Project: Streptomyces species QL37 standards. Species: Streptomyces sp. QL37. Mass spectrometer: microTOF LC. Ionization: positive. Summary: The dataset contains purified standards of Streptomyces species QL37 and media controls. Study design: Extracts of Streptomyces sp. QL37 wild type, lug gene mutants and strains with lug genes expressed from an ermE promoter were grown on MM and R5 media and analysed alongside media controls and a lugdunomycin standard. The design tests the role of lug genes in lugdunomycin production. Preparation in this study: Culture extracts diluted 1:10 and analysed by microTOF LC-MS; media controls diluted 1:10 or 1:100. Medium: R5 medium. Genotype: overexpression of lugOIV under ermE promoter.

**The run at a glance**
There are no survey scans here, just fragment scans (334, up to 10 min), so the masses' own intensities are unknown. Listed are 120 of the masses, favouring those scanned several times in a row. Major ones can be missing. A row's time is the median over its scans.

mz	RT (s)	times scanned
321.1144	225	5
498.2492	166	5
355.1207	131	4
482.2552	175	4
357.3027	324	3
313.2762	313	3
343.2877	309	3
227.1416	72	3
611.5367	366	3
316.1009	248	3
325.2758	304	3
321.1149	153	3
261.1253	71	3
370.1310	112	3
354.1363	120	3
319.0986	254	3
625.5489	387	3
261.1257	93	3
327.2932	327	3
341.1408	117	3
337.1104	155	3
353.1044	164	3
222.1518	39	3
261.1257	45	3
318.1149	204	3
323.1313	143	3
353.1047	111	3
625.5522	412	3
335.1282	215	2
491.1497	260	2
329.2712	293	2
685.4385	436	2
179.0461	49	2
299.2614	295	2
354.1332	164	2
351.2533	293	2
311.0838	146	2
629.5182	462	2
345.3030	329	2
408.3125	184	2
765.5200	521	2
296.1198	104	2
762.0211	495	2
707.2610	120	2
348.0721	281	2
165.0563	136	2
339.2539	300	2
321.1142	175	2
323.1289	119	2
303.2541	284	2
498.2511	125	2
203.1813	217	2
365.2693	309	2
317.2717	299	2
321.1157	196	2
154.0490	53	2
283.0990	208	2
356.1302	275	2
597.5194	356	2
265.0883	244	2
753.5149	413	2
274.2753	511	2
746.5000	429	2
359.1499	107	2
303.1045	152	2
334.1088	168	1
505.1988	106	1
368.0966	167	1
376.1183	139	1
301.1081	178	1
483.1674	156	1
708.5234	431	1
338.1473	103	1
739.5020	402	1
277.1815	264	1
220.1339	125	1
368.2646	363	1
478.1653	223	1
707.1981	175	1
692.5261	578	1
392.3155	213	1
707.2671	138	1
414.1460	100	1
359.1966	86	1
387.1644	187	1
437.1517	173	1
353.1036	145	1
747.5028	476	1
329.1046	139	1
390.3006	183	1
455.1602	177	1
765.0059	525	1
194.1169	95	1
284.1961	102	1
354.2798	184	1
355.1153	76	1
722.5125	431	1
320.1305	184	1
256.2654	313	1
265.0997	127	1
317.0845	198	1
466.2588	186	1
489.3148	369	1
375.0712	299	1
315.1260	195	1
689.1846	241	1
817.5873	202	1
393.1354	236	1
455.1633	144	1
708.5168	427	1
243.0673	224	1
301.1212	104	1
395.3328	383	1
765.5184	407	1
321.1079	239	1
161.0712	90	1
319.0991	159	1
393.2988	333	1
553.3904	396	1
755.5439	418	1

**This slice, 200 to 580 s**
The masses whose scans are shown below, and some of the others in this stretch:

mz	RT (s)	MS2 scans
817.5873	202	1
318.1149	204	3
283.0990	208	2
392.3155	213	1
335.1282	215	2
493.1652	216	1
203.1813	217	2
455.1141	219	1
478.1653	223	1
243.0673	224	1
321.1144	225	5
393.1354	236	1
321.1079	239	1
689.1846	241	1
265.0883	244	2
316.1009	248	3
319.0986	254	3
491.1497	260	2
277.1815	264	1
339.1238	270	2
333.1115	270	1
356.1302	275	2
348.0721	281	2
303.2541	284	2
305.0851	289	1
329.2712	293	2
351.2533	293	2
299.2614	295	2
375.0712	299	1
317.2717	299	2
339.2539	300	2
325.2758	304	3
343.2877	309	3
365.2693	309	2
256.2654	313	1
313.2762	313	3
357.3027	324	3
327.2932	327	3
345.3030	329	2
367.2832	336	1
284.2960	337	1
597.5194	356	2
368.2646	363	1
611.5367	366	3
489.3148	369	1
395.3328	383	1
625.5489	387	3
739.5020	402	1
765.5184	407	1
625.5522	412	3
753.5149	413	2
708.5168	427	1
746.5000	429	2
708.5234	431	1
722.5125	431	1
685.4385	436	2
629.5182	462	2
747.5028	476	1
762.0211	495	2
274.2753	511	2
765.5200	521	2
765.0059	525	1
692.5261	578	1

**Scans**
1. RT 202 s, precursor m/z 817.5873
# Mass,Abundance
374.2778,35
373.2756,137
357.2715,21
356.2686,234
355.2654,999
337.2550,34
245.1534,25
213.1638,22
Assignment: Ion formula C48H81O10+; adduct and structure open. Confidence 1.00.
Peaks: 373.2756 C24H37O3+ | 355.2654 C24H35O2+

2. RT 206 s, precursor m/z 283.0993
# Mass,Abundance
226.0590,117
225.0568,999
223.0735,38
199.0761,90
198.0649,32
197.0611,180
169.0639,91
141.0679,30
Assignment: Likely formula C17H14O4 ([M+H]+, ion C17H15O4+). Confidence 0.92.
Peaks: 225.0568 C14H9O3+ (loss of C3H6O) | 199.0761 C13H11O2+ (loss of C4H4O2) | 197.0611 C13H9O2+ (loss of C4H6O2) | 169.0639 C12H9O+

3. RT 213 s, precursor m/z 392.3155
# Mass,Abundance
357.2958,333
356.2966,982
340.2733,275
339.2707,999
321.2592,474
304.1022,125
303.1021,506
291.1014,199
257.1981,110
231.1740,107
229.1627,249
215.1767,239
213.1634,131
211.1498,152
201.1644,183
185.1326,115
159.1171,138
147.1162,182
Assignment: Tentative composition C24H42NO3+. Confidence 0.70.
Ranked candidates for C24H41NO3 [M+H]+: CC(CCC(N)=O)C1CCC2C3CCC4CC(O)CCC4(C)C3CC(O)C12C, p=33% | CC(CCC(N)=O)C1CCC2C3C(O)CC4CC(O)CCC4(C)C3CCC12C, p=5% | something else, p=62%
Peaks: 356.2966 C24H38NO+ (loss of 2 H2O) | 339.2707 C24H35O+ (loss of 2 H2O + NH3) | 321.2592 C24H33+ | 231.1740 C16H23O+ | 213.1634 C16H21+ | 211.1498 C16H19+ | 201.1644 C15H21+ | 185.1326 C14H17+ | 159.1171 C12H15+ | 147.1162 C11H15+

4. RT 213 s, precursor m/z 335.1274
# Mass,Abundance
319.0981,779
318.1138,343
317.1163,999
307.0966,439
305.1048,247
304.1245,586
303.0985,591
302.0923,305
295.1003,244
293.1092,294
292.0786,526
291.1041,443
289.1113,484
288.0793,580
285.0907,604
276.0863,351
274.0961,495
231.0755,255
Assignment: Tentative composition C21H19O4+. This scan alone may not settle the call. Confidence 0.87.
Peaks: 319.0981 C20H15O4+ (loss of CH4) | 317.1163 C21H17O3+ (loss of H2O) | 307.0966 C19H15O4+ (loss of C2H4) | 303.0985 C20H15O3+ (loss of CH4O) | 291.1041 C19H15O3+ (loss of C2H4O) | 285.0907 C20H13O2+

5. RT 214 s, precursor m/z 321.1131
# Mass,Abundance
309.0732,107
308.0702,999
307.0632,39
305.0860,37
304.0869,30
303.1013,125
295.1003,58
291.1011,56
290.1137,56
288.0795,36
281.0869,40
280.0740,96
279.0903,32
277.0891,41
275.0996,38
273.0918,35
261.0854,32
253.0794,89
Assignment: Ion formula C20H17O4+; adduct and structure open. Some main peaks are unassigned, so the spectrum may be mixed.

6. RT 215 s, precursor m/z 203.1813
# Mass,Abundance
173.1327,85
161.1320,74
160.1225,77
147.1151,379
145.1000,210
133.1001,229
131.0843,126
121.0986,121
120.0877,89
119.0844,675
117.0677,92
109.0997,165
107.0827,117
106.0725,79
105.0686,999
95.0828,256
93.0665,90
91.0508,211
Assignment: Ion formula C15H23+; adduct and structure open. Confidence 1.00.
Peaks: 173.1327 C13H17+ (loss of C2H6) | 161.1320 C12H17+ (loss of C3H6) | 147.1151 C11H15+ (loss of C4H8) | 145.1000 C11H13+ (loss of C4H10) | 133.1001 C10H13+ (loss of C5H10) | 131.0843 C10H11+ (loss of C5H12) | 119.0844 C9H11+ (loss of C6H12) | 109.0997 C8H13+ (loss of C7H10) | 105.0686 C8H9+ (loss of C7H14)

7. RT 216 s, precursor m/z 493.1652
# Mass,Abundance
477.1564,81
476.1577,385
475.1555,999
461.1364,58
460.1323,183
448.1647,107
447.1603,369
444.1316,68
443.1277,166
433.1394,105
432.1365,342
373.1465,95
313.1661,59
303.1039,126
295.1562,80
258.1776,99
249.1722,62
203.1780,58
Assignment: Losses from the precursor: H2O to 475.1555, CH2O2 to 447.1603. Candidate ion formulas, none certain: C23H29N2O8S+, score 0.25. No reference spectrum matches.

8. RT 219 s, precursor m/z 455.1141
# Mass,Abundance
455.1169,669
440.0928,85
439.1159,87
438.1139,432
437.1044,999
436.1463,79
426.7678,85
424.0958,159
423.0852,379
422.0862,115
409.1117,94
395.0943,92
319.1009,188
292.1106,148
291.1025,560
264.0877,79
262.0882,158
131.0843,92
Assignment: Losses from the precursor: H2O to 437.1044, CH4O to 423.0852. Candidate ion formulas, none certain: C19H23N2O9S+, score 0.45. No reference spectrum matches.

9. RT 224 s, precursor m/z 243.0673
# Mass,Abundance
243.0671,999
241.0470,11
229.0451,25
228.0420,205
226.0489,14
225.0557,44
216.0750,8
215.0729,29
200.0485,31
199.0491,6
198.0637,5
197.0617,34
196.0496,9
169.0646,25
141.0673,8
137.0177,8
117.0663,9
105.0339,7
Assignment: Likely formula C14H10O4 ([M+H]+, ion C14H11O4+). Confidence 0.95.
Peaks: 243.0671 C14H11O4+ (precursor) | 225.0557 C14H9O3+ (loss of H2O) | 197.0617 C13H9O2+ (loss of CH2O2) | 169.0646 C12H9O+ (loss of C2H2O3)

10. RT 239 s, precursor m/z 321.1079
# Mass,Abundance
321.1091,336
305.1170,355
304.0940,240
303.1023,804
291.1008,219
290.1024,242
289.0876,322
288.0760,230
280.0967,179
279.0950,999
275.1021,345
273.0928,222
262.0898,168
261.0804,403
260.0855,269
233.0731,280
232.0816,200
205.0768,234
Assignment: Likely metal adduct ion. Confidence 0.61.

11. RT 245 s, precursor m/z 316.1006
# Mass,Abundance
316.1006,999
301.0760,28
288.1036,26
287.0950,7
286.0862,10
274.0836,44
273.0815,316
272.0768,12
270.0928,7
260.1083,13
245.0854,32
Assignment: Candidate ion formulas, none certain: C17H18NO3S+, score 0.41; C20H14NO3+, score 0.21. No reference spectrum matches.

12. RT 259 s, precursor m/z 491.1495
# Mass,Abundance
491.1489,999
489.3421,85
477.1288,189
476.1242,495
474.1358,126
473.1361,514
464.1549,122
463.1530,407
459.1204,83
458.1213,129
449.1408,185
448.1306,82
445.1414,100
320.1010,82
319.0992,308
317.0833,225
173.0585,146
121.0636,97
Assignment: Likely formula C31H22O6 ([M+H]+, ion C31H23O6+). Confidence 0.82.
Peaks: 491.1489 C31H23O6+ (precursor) | 473.1361 C31H21O5+ (loss of H2O) | 463.1530 C30H23O5+ (loss of CO) | 459.1204 C30H19O5+ (loss of CH4O) | 449.1408 C29H21O5+ (loss of C2H2O) | 445.1414 C30H21O4+ (loss of CH2O2) | 319.0992 C20H15O4+ | 317.0833 C20H13O4+ | 173.0585 C11H9O2+ | 121.0636 C8H9O+

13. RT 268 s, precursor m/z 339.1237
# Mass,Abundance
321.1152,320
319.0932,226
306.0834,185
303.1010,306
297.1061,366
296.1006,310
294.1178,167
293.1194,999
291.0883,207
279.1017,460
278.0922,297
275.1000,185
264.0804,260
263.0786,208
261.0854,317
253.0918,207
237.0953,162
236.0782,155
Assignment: Losses from the precursor: 2 H2O to 303.1010, C2H4O2 to 279.1017. No confident formula. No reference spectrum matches.

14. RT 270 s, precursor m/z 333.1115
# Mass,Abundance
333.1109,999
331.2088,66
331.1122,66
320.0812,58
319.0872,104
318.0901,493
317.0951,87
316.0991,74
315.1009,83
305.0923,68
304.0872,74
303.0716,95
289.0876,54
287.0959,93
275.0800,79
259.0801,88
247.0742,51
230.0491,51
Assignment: Tentative composition C21H17O4+. This scan alone may not settle the call.

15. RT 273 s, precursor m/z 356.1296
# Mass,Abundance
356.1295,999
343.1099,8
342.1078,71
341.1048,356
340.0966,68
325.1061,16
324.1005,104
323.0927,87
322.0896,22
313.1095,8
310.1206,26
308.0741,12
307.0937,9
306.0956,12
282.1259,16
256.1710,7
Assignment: Tentative composition C23H18NO3+. Confidence 0.53.
Peaks: 356.1295 C23H18NO3+ (precursor) | 340.0966 C22H14NO3+ (loss of CH4) | 324.1005 C22H14NO2+ (loss of CH4O) | 322.0896 C22H12NO2+ | 310.1206 C22H16NO+ (loss of CH2O2) | 282.1259 C21H16N+ (loss of C2H2O3)

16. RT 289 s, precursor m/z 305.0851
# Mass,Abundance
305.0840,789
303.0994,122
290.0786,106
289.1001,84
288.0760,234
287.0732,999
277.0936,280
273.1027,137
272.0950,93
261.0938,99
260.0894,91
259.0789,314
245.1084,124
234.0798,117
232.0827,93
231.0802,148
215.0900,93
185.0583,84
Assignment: Tentative composition C19H13O4+. This scan alone may not settle the call.

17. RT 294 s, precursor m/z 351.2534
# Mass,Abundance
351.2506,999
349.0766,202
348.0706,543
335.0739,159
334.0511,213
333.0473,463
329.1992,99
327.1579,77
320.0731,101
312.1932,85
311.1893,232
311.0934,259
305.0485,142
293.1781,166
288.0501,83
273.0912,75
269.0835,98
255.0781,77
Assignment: Ion formula C19H36NaO4+; adduct and structure open. This ion alone may not settle the call. Some main peaks are unassigned, so the spectrum may be mixed.

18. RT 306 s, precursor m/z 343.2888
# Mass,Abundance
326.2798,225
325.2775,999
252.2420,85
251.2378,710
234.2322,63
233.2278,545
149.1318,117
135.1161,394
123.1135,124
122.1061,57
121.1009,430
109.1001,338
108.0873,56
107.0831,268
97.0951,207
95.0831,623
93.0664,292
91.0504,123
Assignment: Lipid MG 17:1 (C20H38O4, [M+H]+); chains and positions are not fixed. Confidence 0.93.
Peaks: 325.2775 C20H37O3+ (loss of H2O) | 251.2378 C17H31O+ (loss of C3H8O3) | 233.2278 C17H29+ | 149.1318 C11H17+ | 135.1161 C10H15+ | 121.1009 C9H13+ | 109.1001 C8H13+

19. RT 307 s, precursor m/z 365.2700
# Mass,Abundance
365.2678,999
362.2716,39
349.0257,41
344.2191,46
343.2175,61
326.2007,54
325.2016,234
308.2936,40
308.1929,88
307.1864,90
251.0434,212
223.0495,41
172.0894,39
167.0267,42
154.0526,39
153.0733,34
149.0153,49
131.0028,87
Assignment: Elutes with scan 18, and the two masses fit one molecule, C20H38O4, as [M+H]+ there and [M+Na]+ here. The ion is then C20H38NaO4+.

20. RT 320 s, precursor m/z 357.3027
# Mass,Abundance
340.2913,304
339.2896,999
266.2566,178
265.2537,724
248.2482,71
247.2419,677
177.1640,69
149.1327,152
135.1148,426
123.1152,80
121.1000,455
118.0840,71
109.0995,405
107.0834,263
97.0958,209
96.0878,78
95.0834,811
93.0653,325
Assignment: Likely formula C21H40O4 ([M+H]+, ion C21H41O4+). Confidence 0.95.
Peaks: 339.2896 C21H39O3+ (loss of H2O) | 265.2537 C18H33O+ (loss of C3H8O3) | 247.2419 C18H31+ | 177.1640 C13H21+ | 149.1327 C11H17+ | 123.1152 C9H15+ | 121.1000 C9H13+ | 109.0995 C8H13+

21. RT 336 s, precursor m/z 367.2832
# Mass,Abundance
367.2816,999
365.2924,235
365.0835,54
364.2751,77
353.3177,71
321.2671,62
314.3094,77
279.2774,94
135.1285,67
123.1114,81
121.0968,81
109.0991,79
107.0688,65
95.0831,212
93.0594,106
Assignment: Ion formula C20H40NaO4+; adduct and structure open. This ion alone may not settle the call.

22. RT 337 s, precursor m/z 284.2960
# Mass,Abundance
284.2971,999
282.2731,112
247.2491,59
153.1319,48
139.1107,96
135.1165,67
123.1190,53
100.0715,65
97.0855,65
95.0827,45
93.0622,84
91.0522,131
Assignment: Tentative composition C18H38NO+.

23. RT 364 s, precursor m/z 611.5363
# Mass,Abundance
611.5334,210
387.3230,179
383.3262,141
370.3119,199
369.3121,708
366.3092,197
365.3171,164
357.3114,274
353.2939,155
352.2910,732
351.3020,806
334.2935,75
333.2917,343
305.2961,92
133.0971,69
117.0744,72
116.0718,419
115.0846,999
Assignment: Ion formula C36H71N2O5+; adduct and structure open. Confidence 1.00.
Peaks: 611.5334 C36H71N2O5+ (precursor) | 387.3230 C21H43N2O4+ | 383.3262 C22H43N2O3+ | 369.3121 C21H41N2O3+ | 365.3171 C22H41N2O2+ | 357.3114 C20H41N2O3+ | 351.3020 C21H39N2O2+ | 333.2917 C21H37N2O+ | 305.2961 C20H37N2+ | 133.0971 C5H13N2O2+ | 116.0718 C5H10NO2+

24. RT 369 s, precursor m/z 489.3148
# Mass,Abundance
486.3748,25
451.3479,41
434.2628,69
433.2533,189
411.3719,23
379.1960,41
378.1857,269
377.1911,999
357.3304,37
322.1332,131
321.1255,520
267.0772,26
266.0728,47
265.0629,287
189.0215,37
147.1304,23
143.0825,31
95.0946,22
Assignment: Likely formula C29H45O4P ([M+H]+, ion C29H46O4P+). Confidence 0.94. Likely class: Organic phosphoric acids and derivatives.
Peaks: 433.2533 C25H38O4P+ (loss of C4H8) | 377.1911 C21H30O4P+ | 321.1255 C17H22O4P+

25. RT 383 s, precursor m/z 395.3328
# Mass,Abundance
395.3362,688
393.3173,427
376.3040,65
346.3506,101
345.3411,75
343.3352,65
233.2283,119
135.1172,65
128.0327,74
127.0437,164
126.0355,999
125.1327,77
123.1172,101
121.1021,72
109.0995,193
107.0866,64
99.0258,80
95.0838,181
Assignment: Fragments with one fitting formula: 125.1327 C9H17+, 121.1021 C9H13+, 107.0866 C8H11+. No confident formula. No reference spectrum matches.

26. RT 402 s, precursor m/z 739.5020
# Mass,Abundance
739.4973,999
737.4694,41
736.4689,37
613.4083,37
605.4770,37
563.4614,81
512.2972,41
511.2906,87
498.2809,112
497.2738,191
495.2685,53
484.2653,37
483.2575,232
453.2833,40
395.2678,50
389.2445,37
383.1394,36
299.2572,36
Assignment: Losses from the precursor: C6H8O6 to 563.4614. No confident formula. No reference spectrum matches.

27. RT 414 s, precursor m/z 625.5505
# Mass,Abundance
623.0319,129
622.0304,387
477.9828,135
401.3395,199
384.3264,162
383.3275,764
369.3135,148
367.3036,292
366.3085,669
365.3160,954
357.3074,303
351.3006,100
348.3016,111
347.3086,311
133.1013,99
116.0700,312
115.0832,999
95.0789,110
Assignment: Ion formula C37H73N2O5+; adduct and structure open. Confidence 0.97. Likely class: Carboxylic acids and derivatives.
Peaks: 401.3395 C22H45N2O4+ | 383.3275 C22H43N2O3+ | 369.3135 C21H41N2O3+ | 365.3160 C22H41N2O2+ | 357.3074 C20H41N2O3+ | 351.3006 C21H39N2O2+ | 133.1013 C10H13+ | 116.0700 C5H10NO2+

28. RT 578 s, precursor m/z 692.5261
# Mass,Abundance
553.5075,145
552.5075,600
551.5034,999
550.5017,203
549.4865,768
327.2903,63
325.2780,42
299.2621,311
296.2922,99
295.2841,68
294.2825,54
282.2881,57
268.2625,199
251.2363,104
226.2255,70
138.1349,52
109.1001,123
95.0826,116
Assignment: [M+H]+ of PE 32:0, C37H74NO8P (rule-based lipid annotation).
Peaks: 551.5034 C35H67O4+ | 550.5017 C31H69NO4P+ | 549.4865 C35H65O4+ | 327.2903 C20H39O3+ | 296.2922 C19H38NO+ | 294.2825 C19H36NO+ | 268.2625 C17H34NO+ | 251.2363 C17H31O+ | 109.1001 C8H13+

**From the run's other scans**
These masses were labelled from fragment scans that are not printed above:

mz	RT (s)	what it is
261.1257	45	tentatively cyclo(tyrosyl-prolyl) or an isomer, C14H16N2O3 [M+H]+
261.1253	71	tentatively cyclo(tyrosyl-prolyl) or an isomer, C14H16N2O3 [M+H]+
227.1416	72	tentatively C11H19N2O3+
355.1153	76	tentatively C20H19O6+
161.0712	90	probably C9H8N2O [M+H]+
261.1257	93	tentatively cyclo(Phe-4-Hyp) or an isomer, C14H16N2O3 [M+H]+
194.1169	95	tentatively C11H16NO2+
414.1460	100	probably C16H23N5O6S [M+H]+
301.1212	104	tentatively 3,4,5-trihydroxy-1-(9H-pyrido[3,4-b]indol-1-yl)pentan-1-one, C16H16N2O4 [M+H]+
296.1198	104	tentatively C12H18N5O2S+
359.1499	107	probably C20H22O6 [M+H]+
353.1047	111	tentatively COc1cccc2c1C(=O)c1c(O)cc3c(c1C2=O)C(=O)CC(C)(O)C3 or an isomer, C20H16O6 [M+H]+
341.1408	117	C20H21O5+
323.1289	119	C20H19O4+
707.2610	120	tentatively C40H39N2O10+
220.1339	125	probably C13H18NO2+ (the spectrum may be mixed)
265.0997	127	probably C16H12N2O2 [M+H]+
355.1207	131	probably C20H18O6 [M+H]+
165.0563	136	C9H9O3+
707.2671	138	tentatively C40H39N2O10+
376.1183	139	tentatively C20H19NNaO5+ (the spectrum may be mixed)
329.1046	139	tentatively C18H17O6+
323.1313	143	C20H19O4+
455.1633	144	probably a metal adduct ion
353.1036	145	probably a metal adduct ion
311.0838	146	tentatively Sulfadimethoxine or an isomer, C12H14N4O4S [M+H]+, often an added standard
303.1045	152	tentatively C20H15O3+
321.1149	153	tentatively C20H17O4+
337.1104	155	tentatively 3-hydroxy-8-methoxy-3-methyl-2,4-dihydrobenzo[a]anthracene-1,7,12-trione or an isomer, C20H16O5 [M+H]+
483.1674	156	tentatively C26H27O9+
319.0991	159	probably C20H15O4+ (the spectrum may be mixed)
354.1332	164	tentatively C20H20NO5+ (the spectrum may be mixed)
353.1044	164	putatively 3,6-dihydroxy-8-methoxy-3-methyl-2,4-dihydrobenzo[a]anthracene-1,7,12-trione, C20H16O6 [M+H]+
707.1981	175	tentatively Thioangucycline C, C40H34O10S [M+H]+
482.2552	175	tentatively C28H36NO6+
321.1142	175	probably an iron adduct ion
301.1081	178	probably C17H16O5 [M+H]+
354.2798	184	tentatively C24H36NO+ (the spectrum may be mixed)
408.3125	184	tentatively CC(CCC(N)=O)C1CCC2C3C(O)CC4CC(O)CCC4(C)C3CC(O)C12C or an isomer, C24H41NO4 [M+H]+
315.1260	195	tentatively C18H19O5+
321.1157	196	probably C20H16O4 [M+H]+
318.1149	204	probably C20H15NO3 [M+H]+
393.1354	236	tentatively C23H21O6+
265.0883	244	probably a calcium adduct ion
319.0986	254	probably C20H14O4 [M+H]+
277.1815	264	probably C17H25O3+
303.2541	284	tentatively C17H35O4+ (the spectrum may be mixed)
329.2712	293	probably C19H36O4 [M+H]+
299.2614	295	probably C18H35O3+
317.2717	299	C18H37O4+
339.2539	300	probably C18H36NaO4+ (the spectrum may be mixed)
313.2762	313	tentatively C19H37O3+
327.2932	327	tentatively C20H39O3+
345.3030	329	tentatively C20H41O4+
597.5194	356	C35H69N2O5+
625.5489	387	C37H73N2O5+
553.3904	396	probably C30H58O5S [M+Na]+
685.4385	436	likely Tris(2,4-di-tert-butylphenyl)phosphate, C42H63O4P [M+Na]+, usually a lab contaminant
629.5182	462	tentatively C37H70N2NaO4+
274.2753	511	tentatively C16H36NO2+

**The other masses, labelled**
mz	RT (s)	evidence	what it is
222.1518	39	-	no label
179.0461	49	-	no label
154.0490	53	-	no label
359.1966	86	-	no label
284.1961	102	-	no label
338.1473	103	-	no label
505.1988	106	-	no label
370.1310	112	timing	probably [M+NH4]+ of the molecule that gives 353.1047 (C20H16O6)
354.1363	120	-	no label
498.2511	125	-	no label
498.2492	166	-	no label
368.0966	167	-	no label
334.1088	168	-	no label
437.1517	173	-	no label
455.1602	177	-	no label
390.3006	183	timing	probably [M+H-H2O]+ of the molecule that gives 408.3125 (C24H41NO4)
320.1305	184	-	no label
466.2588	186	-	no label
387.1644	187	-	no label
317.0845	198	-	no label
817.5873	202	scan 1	C48H81O10+
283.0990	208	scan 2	probably C17H14O4 [M+H]+
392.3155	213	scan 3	tentatively C24H42NO3+
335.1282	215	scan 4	tentatively C21H19O4+
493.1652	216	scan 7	no label
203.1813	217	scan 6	C15H23+
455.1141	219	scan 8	no label
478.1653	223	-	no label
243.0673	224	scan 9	probably C14H10O4 [M+H]+
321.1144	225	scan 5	probably C20H17O4+ (the spectrum may be mixed)
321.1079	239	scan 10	probably a metal adduct ion
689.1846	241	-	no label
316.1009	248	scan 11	no label
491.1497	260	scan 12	probably C31H22O6 [M+H]+
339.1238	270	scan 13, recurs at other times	no label (perhaps background, or a peak's tail)
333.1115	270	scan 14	tentatively C21H17O4+
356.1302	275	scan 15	tentatively C23H18NO3+
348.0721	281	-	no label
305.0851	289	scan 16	tentatively C19H13O4+
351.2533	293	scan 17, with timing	probably [M+Na]+ of the molecule that gives 329.2712 (C19H36O4)
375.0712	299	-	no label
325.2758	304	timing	probably [M+H-H2O]+ of the molecule that gives 343.2877 (MG 17:1)
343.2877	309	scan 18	MG 17:1, C20H38O4 [M+H]+
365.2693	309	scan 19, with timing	probably [M+Na]+ of the molecule that gives 343.2877 (MG 17:1)
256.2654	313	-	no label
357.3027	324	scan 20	probably C21H40O4 [M+H]+
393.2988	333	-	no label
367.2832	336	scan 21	probably C20H40NaO4+
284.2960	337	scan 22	tentatively C18H38NO+
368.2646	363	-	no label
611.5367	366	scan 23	C36H71N2O5+
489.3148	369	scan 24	probably C29H45O4P [M+H]+
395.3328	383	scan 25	no label
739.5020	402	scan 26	no label
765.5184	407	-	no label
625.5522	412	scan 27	C37H73N2O5+
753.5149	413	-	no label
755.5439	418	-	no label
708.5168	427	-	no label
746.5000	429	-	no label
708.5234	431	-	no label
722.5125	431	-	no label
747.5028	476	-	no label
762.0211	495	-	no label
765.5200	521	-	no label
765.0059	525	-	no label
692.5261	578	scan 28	PE 32:0, C37H74NO8P [M+H]+

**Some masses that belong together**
- At 111 s, 2 masses probably come from one molecule, tentatively COc1cccc2c1C(=O)c1c(O)cc3c(c1C2=O)C(=O)CC(C)(O)C3 or an isomer (C20H16O6): 353.1047 [M+H]+ and 370.1310 [M+NH4]+.
- At 184 s, 2 masses probably come from one molecule, tentatively CC(CCC(N)=O)C1CCC2C3C(O)CC4CC(O)CCC4(C)C3CC(O)C12C or an isomer (C24H41NO4): 408.3125 [M+H]+ and 390.3006 [M+H-H2O]+.
- At 293 s, 2 masses probably come from one molecule, C19H36O4: 329.2712 [M+H]+ and 351.2533 [M+Na]+.
- At 309 s, 3 masses probably come from one molecule, MG 17:1 (C20H38O4): 343.2877 [M+H]+, 365.2693 [M+Na]+ and 325.2758 [M+H-H2O]+.